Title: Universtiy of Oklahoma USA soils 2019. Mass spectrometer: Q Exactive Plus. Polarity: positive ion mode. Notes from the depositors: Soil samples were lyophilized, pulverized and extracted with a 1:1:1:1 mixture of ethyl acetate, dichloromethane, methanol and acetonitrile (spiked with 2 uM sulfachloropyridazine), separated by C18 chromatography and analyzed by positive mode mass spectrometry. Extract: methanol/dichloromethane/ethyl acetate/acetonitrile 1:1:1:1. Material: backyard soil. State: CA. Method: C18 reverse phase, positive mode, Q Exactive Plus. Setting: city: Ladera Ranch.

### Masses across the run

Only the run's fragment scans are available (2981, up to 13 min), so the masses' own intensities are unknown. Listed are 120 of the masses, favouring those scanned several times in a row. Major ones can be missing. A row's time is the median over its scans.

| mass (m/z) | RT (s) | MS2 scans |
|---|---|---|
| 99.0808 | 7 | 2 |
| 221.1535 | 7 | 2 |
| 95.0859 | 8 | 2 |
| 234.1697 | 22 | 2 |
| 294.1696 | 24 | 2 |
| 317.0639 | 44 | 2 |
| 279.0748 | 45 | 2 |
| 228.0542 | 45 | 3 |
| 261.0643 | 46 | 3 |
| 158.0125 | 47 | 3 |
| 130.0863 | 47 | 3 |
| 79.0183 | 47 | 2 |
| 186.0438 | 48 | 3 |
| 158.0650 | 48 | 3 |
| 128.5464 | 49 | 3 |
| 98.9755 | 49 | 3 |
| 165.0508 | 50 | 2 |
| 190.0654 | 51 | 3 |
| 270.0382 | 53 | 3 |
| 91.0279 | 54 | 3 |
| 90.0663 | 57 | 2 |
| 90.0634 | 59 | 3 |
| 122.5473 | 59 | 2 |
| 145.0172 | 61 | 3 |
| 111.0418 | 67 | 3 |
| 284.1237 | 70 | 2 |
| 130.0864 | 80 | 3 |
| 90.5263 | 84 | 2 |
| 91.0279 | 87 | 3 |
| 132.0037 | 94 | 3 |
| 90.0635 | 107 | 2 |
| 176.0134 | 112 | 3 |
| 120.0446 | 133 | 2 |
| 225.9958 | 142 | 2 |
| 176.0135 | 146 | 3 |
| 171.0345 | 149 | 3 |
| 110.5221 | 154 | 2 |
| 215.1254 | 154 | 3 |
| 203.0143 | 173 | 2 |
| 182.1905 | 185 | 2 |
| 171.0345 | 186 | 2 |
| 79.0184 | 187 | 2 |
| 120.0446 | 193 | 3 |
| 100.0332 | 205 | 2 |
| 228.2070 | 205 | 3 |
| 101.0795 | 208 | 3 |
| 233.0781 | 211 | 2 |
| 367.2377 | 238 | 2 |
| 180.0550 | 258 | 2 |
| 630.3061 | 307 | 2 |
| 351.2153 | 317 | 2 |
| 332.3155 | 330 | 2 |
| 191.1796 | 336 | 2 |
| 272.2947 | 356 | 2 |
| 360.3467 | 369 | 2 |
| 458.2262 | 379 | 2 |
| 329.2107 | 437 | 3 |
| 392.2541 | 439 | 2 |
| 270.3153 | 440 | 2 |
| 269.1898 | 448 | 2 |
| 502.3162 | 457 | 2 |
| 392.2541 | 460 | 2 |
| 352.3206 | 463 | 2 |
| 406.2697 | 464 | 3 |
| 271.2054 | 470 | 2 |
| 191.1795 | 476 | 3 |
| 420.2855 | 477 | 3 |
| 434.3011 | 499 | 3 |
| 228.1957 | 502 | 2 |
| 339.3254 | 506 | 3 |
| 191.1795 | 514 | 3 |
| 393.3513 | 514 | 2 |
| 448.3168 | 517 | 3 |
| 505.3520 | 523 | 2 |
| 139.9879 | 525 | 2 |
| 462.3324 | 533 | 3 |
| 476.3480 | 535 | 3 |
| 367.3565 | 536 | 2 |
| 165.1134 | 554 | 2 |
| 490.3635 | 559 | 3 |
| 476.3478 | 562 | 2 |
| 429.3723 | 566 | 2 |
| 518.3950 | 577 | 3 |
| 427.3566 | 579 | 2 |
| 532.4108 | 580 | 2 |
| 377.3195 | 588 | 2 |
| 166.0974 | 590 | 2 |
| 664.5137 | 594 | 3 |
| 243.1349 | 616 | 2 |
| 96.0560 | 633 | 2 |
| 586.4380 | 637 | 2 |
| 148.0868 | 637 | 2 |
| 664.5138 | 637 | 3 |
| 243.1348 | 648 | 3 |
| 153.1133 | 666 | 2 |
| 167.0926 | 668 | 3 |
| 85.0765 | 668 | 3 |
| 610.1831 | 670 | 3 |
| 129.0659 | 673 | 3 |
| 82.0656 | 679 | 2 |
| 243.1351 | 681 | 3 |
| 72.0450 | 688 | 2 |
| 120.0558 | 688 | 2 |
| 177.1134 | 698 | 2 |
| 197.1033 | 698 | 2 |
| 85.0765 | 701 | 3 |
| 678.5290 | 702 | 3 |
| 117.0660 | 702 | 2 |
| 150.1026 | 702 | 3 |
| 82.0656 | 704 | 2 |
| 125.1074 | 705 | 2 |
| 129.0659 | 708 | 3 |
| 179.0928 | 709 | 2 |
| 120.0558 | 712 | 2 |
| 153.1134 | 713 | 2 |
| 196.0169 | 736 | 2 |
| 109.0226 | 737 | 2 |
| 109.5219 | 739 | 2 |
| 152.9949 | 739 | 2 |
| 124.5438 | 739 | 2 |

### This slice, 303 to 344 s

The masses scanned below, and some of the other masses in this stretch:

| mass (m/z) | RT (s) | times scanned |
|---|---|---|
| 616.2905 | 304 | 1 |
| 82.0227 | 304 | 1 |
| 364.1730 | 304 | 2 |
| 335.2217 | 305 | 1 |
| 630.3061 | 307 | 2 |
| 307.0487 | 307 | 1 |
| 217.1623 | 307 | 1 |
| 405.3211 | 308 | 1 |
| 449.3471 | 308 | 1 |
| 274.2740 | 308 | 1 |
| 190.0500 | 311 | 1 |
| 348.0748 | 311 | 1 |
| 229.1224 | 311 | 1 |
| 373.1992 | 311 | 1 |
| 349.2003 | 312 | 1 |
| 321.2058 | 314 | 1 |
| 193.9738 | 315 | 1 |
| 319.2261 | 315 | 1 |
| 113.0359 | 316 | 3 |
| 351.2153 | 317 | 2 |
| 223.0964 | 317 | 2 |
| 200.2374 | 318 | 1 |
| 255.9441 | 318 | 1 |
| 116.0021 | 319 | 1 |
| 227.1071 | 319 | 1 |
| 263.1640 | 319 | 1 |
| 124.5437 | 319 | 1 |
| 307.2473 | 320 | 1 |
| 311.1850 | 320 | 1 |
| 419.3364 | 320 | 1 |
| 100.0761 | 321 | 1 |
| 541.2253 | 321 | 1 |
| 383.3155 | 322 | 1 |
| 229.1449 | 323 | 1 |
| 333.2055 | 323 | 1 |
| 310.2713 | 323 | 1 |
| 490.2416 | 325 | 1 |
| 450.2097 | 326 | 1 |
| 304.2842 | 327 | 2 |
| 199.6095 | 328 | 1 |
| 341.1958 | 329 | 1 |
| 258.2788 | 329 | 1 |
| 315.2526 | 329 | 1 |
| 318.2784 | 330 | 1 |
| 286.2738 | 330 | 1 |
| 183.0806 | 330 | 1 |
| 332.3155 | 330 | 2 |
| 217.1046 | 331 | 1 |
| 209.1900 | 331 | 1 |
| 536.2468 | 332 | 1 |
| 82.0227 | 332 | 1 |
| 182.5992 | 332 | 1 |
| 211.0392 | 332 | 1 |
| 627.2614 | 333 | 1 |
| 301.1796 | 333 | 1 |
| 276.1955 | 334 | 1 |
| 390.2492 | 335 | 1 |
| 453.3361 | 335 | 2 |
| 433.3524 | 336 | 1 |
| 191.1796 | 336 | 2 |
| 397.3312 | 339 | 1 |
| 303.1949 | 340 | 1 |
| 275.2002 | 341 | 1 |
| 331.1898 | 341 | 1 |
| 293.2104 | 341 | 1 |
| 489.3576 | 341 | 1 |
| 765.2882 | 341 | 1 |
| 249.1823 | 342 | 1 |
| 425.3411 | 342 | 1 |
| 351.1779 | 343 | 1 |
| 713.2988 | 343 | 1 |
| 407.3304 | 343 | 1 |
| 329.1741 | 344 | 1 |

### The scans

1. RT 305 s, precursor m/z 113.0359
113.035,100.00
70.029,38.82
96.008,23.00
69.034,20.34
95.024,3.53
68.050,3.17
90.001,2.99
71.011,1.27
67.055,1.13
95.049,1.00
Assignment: [M+H]+ of C4H4N2O2; best candidate, uncertain: Uracil, O=c1cc[nH]c(=O)[nH]1.
Structure candidates for C4H4N2O2 [M+H]+, most likely first:
- Uracil, O=c1cc[nH]c(=O)[nH]1: 0.52
- none of these: 0.48
Peak formulas, by exact mass:
- 113.035: C4H5N2O2+ precursor
- 96.008: C4H2NO2+
- 95.024: C4H3N2O+
- 70.029: C3H4NO+

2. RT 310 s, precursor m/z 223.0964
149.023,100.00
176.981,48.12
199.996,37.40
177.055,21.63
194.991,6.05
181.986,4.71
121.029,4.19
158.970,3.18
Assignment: Diethyl phthalate, CCOC(=O)c1ccccc1C(=O)OCC; C12H14O4, [M+H]+. No standard was run. Likely class: Benzene and substituted derivatives.
Structure candidates for C12H14O4 [M+H]+, most likely first:
- Diethyl phthalate, CCOC(=O)c1ccccc1C(=O)OCC: 0.97
- none of these: 0.03
Peak formulas, by exact mass:
- 177.055: C10H9O3+
- 149.023: C8H5O3+
- 121.029: C7H5O2+

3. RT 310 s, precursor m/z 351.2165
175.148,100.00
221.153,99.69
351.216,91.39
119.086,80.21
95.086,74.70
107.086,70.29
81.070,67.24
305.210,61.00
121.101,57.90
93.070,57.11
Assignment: C20H31O5+; most likely C20H30O5 as [M+H]+. No structure assigned.
Peak formulas, by exact mass:
- 351.216: C20H31O5+ precursor
- 221.153: C14H21O2+
- 175.148: C13H19+
- 121.101: C9H13+
- 119.086: C9H11+
- 107.086: C8H11+
- 95.086: C7H11+
- 93.070: C7H9+
- 81.070: C6H9+

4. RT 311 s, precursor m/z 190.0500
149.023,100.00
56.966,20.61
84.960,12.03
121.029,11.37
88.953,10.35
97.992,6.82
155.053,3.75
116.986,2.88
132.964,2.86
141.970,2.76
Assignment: Tentative composition C10H8NO3+.
Peak formulas, by exact mass:
- 149.023: C8H5O3+
- 121.029: C7H5O2+

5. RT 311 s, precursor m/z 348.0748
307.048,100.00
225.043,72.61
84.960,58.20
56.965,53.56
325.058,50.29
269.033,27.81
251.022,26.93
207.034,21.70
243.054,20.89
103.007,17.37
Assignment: Likely metal adduct ion.

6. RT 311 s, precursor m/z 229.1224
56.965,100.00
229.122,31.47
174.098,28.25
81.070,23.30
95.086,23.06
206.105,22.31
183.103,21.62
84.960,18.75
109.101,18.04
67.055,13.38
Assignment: Fragments with one fitting formula: 109.101 C8H13+, 95.086 C7H11+, 81.070 C6H9+, 67.055 C5H7+. No formula scored well. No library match.

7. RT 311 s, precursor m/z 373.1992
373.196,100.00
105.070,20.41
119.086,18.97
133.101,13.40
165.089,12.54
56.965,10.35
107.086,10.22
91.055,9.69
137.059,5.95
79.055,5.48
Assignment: Fragments with one fitting formula: 133.101 C10H13+, 119.086 C9H11+, 107.086 C8H11+, 105.070 C8H9+, 91.055 C7H7+, 79.055 C6H7+. Often a marker: 91.055 (benzyl or tropylium); isomers are possible. Ranked ion formulas (unconfirmed): C20H30NaO5+ 0.11. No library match.

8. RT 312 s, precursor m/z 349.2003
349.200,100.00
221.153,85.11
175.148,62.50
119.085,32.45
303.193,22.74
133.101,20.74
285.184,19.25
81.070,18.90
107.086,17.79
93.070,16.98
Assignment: C20H29O5+; most likely C20H28O5 as [M+H]+. No structure assigned.
Structure candidates for C20H28O5 [M+H]+, most likely first:
- C=C1CCC2C(C)(C(=O)O)CCCC2(C)C1CC=C1C(=O)OCC1O: 0.24
- C=C1CCC2C(C)(C=O)C(O)CCC2(C)C1CC=C1C(=O)OCC1O: 0.05
- none of these: 0.71
Peak formulas, by exact mass:
- 349.200: C20H29O5+ precursor
- 285.184: C19H25O2+
- 221.153: C14H21O2+
- 175.148: C13H19+
- 133.101: C10H13+
- 119.085: C9H11+
- 107.086: C8H11+
- 93.070: C7H9+
- 81.070: C6H9+

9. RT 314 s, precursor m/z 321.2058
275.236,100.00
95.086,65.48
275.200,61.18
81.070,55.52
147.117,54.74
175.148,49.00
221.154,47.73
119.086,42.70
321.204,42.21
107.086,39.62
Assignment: Composition C19H29O4+; not identified further.
Peak formulas, by exact mass:
- 321.204: C19H29O4+ precursor
- 275.200: C18H27O2+
- 221.154: C14H21O2+
- 175.148: C13H19+
- 147.117: C11H15+
- 119.086: C9H11+
- 107.086: C8H11+
- 95.086: C7H11+
- 81.070: C6H9+

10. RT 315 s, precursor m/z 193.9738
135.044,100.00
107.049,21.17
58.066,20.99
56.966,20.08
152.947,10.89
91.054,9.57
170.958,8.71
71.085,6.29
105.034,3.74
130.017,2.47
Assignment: No formula scored well. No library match.

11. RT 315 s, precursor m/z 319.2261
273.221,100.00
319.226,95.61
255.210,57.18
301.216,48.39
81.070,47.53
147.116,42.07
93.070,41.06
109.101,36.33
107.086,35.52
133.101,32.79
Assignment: Composition C20H31O3+; not identified further. Likely class: Prenol lipids.
Peak formulas, by exact mass:
- 319.226: C20H31O3+ precursor
- 301.216: C20H29O2+
- 273.221: C19H29O+
- 255.210: C19H27+
- 147.116: C11H15+
- 133.101: C10H13+
- 109.101: C8H13+
- 107.086: C8H11+
- 93.070: C7H9+
- 81.070: C6H9+

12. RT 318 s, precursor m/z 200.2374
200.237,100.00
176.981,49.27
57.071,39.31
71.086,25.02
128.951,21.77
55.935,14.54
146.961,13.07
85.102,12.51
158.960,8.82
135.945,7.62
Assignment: Tentative composition C13H30N+. This spectrum alone may not be enough to confirm it.

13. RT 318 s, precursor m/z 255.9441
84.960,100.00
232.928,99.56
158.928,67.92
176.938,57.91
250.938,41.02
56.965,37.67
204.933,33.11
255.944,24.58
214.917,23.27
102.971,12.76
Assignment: Likely inorganic or metal-containing ion.

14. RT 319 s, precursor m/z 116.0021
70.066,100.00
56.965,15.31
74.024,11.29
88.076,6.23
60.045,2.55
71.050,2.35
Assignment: No formula scored well. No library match.

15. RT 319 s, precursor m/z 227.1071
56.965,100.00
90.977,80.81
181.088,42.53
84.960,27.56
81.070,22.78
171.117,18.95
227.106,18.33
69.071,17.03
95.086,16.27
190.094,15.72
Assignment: Tentative composition C15H15O2+. This spectrum alone may not be enough to confirm it. Much of the strong signal is not assigned to this ion.

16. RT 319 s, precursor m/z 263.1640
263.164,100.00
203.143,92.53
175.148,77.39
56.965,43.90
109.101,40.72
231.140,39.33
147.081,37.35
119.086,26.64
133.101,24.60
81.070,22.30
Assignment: Composition C16H23O3+; not identified further.
Peak formulas, by exact mass:
- 263.164: C16H23O3+ precursor
- 203.143: C14H19O+
- 175.148: C13H19+
- 147.081: C10H11O+
- 133.101: C10H13+
- 119.086: C9H11+
- 109.101: C8H13+
- 81.070: C6H9+

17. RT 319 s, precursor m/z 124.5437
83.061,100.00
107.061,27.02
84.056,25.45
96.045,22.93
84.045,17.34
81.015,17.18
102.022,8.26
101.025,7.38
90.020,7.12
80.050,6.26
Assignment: No formula scored well. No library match.

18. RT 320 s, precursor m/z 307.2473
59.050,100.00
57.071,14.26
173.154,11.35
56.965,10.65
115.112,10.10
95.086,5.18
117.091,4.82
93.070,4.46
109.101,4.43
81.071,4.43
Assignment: C16H35O5+; most likely C16H34O5 as [M+H]+. No structure assigned. Likely class: Organooxygen compounds.
Peak formulas, by exact mass:
- 173.154: C10H21O2+
- 117.091: C6H13O2+
- 115.112: C7H15O+
- 109.101: C8H13+
- 95.086: C7H11+
- 93.070: C7H9+
- 81.071: C6H9+
- 59.050: C3H7O+
- 57.071: C4H9+

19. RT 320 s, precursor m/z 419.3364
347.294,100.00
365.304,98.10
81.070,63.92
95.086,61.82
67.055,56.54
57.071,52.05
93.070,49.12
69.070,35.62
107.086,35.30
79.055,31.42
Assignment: C23H47O6+; most likely C23H46O6 as [M+H]+. No structure assigned. Likely class: Fatty Acyls.
Structure candidates for C23H46O6 [M+H]+, most likely first:
- 9,10,12,13-tetrahydroxytricosanoic acid, CCCCCCCCCCC(O)C(O)CC(O)C(O)CCCCCCCC(=O)O: 0.11
- CCCCCCCC(O)C(O)CCC(O)C(O)CCCCCCCCCC(=O)O (in silico): 0.07
- none of these: 0.82
Peak formulas, by exact mass:
- 365.304: C23H41O3+
- 347.294: C23H39O2+
- 107.086: C8H11+
- 95.086: C7H11+
- 93.070: C7H9+
- 81.070: C6H9+
- 79.055: C6H7+
- 69.070: C5H9+
- 67.055: C5H7+
- 57.071: C4H9+

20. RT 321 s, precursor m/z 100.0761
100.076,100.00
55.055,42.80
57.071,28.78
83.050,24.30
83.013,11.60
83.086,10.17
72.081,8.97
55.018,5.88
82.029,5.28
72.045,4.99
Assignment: C5H10NO+; most likely C5H9NO as [M+H]+. No structure assigned.
Peak formulas, by exact mass:
- 100.076: C5H10NO+ precursor
- 83.050: C5H7O+
- 72.081: C4H10N+
- 72.045: C3H6NO+
- 57.071: C4H9+
- 55.055: C4H7+
- 55.018: C3H3O+

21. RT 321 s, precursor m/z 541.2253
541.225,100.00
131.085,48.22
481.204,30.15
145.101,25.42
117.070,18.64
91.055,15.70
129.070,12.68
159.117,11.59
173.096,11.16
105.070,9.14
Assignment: C24H38NaO12+; most likely C24H38O12 as [M+Na]+. No structure assigned.
Structure candidates for C24H38O12 [M+Na]+, most likely first:
- (3,5,7,9,11-pentaacetyloxy-10-methylundecyl) acetate, CC(=O)OCCC(CC(CC(CC(OC(C)=O)C(C)COC(C)=O)OC(C)=O)OC(C)=O)OC(C)=O: 0.13
- CC(=O)OCCC(CC(CC(CC(CC(C)OC(C)=O)OC(C)=O)OC(C)=O)OC(C)=O)OC(C)=O (in silico): 0.09
- none of these: 0.78
Peak formulas, by exact mass:
- 541.225: C24H38NaO12+ precursor
- 481.204: C22H34NaO10+
- 173.096: C12H13O+
- 159.117: C12H15+
- 145.101: C11H13+
- 131.085: C10H11+
- 129.070: C10H9+
- 117.070: C9H9+
- 105.070: C8H9+
- 91.055: C7H7+

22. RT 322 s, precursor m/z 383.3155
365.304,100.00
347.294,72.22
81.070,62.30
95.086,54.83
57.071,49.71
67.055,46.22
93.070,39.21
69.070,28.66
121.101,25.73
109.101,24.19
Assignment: Appears at about the same time as scan 19, and the two masses fit one molecule, C23H46O6, as [M+H]+ there and [M+H-2H2O]+ here. That would make the ion C23H43O4+.
Peak formulas, by exact mass:
- 347.294: C23H39O2+
- 121.101: C9H13+
- 109.101: C8H13+
- 95.086: C7H11+
- 93.070: C7H9+
- 81.070: C6H9+
- 69.070: C5H9+
- 67.055: C5H7+
- 57.071: C4H9+

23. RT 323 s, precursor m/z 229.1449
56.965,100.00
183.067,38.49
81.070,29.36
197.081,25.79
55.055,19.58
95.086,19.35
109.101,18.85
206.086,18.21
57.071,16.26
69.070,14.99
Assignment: Fragments with one fitting formula: 109.101 C8H13+, 95.086 C7H11+, 81.070 C6H9+, 69.070 C5H9+, 57.071 C4H9+, 55.055 C4H7+. No formula scored well. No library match.

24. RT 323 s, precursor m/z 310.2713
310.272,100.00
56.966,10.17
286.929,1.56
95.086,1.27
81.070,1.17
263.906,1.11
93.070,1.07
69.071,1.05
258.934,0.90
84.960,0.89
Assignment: Tentative composition C17H37NNaO2+. Another ion of the same compound would help confirm this.

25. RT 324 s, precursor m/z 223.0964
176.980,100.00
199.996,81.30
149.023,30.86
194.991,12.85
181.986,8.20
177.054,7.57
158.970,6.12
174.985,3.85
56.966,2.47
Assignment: Composition C12H15O4+; not identified further. Much of the strong signal is not assigned to this ion.

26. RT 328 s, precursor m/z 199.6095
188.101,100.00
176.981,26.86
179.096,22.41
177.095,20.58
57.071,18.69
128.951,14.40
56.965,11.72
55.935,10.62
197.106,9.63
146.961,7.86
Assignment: No formula scored well. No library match.

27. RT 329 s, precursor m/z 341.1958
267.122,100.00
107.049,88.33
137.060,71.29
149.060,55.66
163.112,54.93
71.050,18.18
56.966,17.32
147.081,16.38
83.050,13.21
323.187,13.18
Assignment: Composition C18H29O6+; not identified further.
Peak formulas, by exact mass:
- 267.122: C14H19O5+
- 163.112: C11H15O+
- 149.060: C9H9O2+
- 147.081: C10H11O+
- 137.060: C8H9O2+
- 107.049: C7H7O+
- 83.050: C5H7O+
- 71.050: C4H7O+

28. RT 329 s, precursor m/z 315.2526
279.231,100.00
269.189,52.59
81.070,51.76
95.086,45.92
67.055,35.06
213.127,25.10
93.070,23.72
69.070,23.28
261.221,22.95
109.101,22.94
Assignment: Composition C18H35O4+; not identified further.
Peak formulas, by exact mass:
- 279.231: C18H31O2+
- 261.221: C18H29O+
- 109.101: C8H13+
- 95.086: C7H11+
- 93.070: C7H9+
- 81.070: C6H9+
- 69.070: C5H9+
- 67.055: C5H7+

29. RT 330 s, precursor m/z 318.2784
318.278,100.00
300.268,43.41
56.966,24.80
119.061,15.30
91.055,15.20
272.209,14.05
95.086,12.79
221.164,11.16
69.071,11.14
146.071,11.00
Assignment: Composition C21H36NO+; not identified further.
Peak formulas, by exact mass:
- 318.278: C21H36NO+ precursor
- 300.268: C21H34N+
- 95.086: C7H11+
- 91.055: C7H7+
- 69.071: C5H9+

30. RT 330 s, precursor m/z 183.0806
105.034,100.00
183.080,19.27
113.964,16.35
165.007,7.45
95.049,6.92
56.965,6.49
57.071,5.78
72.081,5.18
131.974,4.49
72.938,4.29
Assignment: Benzophenone, O=C(c1ccccc1)c1ccccc1; C13H10O, [M+H]+. No standard was run. Likely class: Benzene and substituted derivatives.
Structure candidates for C13H10O [M+H]+, most likely first:
- Benzophenone, O=C(c1ccccc1)c1ccccc1: 0.92
- none of these: 0.08
Peak formulas, by exact mass:
- 183.080: C13H11O+ precursor
- 105.034: C7H5O+ benzoyl
- 95.049: C6H7O+

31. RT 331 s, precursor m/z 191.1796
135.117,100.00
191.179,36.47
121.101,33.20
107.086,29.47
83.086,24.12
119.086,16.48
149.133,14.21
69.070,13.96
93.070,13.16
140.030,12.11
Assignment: Composition C14H23+; not identified further.
Peak formulas, by exact mass:
- 191.179: C14H23+ precursor
- 149.133: C11H17+
- 135.117: C10H15+
- 121.101: C9H13+
- 119.086: C9H11+
- 107.086: C8H11+
- 93.070: C7H9+
- 83.086: C6H11+
- 69.070: C5H9+

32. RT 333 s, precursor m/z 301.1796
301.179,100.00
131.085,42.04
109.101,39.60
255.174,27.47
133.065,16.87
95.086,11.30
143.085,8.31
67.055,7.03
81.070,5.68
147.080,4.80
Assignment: C19H25O3+; most likely C19H24O3 as [M+H]+. No structure assigned. Likely class: Prenol lipids.
Structure candidates for C19H24O3 [M+H]+, most likely first:
- Angustanoic acid G, CC(=O)c1ccc2c(c1)CCC1C(C)(C(=O)O)CCCC21C: 0.49
- none of these: 0.51
Peak formulas, by exact mass:
- 301.179: C19H25O3+ precursor
- 255.174: C18H23O+
- 147.080: C10H11O+
- 143.085: C11H11+
- 133.065: C9H9O+
- 131.085: C10H11+
- 109.101: C8H13+
- 95.086: C7H11+
- 81.070: C6H9+
- 67.055: C5H7+

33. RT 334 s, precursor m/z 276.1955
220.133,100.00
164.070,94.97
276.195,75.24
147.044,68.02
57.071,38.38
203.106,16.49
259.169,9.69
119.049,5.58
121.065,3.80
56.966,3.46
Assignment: C17H26NO2+; most likely C17H25NO2 as [M+H]+. No structure assigned.
Structure candidates for C17H25NO2 [M+H]+, most likely first:
- N-(3,5-ditert-butyl-4-hydroxyphenyl)prop-2-enamide, C=CC(=O)Nc1cc(C(C)(C)C)c(O)c(C(C)(C)C)c1: 0.23
- 2,6-ditert-butyl-4-(2-isocyanatoethyl)phenol, CC(C)(C)c1cc(CCN=C=O)cc(C(C)(C)C)c1O: 0.05
- 2,6-ditert-butyl-4-(4,5-dihydro-1,3-oxazol-2-yl)phenol, CC(C)(C)c1cc(C2=NCCO2)cc(C(C)(C)C)c1O: 0.03
- none of these: 0.69
Peak formulas, by exact mass:
- 276.195: C17H26NO2+ precursor
- 259.169: C17H23O2+
- 220.133: C13H18NO2+
- 203.106: C13H15O2+
- 164.070: C9H10NO2+
- 147.044: C9H7O2+
- 119.049: C8H7O+
- 57.071: C4H9+

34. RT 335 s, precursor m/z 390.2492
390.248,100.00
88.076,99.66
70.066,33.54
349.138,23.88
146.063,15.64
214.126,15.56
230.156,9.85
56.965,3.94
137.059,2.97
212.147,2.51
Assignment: Fragments with one fitting formula: 88.076 C4H10NO+, 70.066 C4H8N+. Often a marker: 70.066 (proline immonium); isomers are possible. Ranked ion formulas (unconfirmed): C19H36NO7+ 0.39. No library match.

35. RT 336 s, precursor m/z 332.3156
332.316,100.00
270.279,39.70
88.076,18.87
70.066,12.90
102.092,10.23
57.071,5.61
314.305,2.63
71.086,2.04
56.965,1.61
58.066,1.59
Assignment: C19H42NO3+; most likely C19H41NO3 as [M+H]+. No structure assigned. Likely class: Organonitrogen compounds.
Structure candidates for C19H41NO3 [M+H]+, most likely first:
- CCCCCCCCCCCCCN(CCO)CCOCCO (in silico): 0.20
- none of these: 0.80
Peak formulas, by exact mass:
- 332.316: C19H42NO3+ precursor
- 314.305: C19H40NO2+
- 270.279: C17H36NO+
- 102.092: C5H12NO+
- 88.076: C4H10NO+
- 71.086: C5H11+
- 70.066: C4H8N+
- 58.066: C3H8N+
- 57.071: C4H9+

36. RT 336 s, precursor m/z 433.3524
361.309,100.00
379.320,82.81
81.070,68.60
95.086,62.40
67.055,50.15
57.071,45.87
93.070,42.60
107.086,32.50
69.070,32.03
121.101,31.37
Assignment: C24H49O6+; most likely C24H48O6 as [M+H]+. No structure assigned.
Structure candidates for C24H48O6 [M+H]+, most likely first:
- CCCCCCCC(O)C(O)CCC(O)C(O)CCCCCCCCCCC(=O)O (in silico): 0.06
- Tetrasclerol F, CCCCCCCCCC(O)C(O)CCC(O)C(O)CCCCCCCCC(=O)O: 0.04
- none of these: 0.90
Peak formulas, by exact mass:
- 379.320: C24H43O3+
- 361.309: C24H41O2+
- 121.101: C9H13+
- 107.086: C8H11+
- 95.086: C7H11+
- 93.070: C7H9+
- 81.070: C6H9+
- 69.070: C5H9+
- 67.055: C5H7+
- 57.071: C4H9+

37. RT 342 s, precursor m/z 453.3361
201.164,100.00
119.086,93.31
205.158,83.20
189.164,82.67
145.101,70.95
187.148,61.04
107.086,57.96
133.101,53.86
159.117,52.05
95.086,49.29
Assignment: Composition C30H45O3+; not identified further. Likely class: Prenol lipids.
Peak formulas, by exact mass:
- 205.158: C14H21O+
- 201.164: C15H21+
- 189.164: C14H21+
- 187.148: C14H19+
- 159.117: C12H15+
- 145.101: C11H13+
- 133.101: C10H13+
- 119.086: C9H11+
- 107.086: C8H11+
- 95.086: C7H11+

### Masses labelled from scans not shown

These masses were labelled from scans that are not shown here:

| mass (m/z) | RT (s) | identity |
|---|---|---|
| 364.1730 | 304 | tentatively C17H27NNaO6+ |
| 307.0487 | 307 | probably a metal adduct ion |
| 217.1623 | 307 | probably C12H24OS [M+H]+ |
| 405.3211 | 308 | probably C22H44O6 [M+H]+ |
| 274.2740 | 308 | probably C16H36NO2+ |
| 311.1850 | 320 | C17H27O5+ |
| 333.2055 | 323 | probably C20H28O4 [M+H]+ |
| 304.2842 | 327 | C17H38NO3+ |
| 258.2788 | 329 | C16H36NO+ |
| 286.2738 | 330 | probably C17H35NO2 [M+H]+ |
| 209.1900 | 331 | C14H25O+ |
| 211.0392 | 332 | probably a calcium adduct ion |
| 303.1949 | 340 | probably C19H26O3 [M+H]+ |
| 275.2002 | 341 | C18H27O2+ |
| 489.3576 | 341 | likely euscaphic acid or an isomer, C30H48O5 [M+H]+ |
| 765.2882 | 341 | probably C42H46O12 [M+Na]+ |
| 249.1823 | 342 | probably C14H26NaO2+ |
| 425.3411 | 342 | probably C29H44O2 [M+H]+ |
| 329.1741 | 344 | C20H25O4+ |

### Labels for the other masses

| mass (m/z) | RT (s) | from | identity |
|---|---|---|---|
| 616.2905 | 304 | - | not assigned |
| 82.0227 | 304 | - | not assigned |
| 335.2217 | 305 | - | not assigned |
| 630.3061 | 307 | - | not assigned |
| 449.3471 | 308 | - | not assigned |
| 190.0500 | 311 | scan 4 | tentatively C10H8NO3+ |
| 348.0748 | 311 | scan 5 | probably a metal adduct ion |
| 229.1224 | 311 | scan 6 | not assigned |
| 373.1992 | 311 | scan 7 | not assigned |
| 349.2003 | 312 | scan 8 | probably C20H28O5 [M+H]+ |
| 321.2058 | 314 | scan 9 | C19H29O4+ |
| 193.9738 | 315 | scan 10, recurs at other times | not assigned (perhaps background, or a peak's tail) |
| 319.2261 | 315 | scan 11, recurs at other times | C20H31O3+ (perhaps background, or a peak's tail) |
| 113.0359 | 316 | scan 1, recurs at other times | tentatively Uracil, C4H4N2O2 [M+H]+ (perhaps background, or a peak's tail) |
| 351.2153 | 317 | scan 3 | probably C20H30O5 [M+H]+ |
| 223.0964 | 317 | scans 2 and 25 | Diethyl phthalate, C12H14O4 [M+H]+, usually a lab contaminant |
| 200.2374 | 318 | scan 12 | tentatively C13H30N+ |
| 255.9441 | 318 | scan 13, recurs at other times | probably an inorganic or metal-containing ion (perhaps background, or a peak's tail) |
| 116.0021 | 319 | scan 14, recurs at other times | not assigned (perhaps background, or a peak's tail) |
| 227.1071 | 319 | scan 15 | tentatively C15H15O2+ (the spectrum may be mixed) |
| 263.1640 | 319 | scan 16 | C16H23O3+ |
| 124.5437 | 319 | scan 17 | not assigned |
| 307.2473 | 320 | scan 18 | probably C16H34O5 [M+H]+ |
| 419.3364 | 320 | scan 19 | probably C23H46O6 [M+H]+ |
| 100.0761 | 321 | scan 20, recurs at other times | probably C5H9NO [M+H]+ (perhaps background, or a peak's tail) |
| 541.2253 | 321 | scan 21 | probably C24H38O12 [M+Na]+ |
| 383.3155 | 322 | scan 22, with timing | probably [M+H-2H2O]+ of the molecule that gives 419.3364 (C23H46O6) |
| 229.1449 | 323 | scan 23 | not assigned |
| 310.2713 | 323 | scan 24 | tentatively C17H37NNaO2+ |
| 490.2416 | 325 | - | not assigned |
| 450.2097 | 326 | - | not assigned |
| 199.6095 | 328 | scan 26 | not assigned |
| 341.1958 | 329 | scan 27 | C18H29O6+ |
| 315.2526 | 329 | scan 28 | C18H35O4+ |
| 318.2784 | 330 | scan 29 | C21H36NO+ |
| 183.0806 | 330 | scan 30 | Benzophenone, C13H10O [M+H]+, usually a lab contaminant |
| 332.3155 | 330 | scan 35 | probably C19H41NO3 [M+H]+ |
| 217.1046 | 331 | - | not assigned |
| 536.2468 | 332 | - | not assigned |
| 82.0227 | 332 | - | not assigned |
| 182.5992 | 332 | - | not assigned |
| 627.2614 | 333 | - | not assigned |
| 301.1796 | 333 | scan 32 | probably C19H24O3 [M+H]+ |
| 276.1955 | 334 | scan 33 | probably C17H25NO2 [M+H]+ |
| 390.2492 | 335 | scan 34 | not assigned |
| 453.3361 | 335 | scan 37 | C30H45O3+ |
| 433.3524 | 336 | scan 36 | probably C24H48O6 [M+H]+ |
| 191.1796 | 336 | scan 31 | C14H23+ |
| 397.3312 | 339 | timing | probably [M+H-2H2O]+ of the molecule that gives 433.3524 (C24H48O6) |
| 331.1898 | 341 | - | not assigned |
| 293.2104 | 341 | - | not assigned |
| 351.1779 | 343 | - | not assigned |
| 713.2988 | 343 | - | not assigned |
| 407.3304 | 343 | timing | probably [M+H-H2O]+ of the molecule that gives 425.3411 (C29H44O2) |

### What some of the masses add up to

- At 320 s, 2 masses probably come from one molecule, C23H46O6: 419.3364 [M+H]+ and 383.3155 [M+H-2H2O]+.
- At 336 s, 2 masses probably come from one molecule, C24H48O6: 433.3524 [M+H]+ and 397.3312 [M+H-2H2O]+.
- At 342 s, 2 masses probably come from one molecule, C29H44O2: 425.3411 [M+H]+ and 407.3304 [M+H-H2O]+.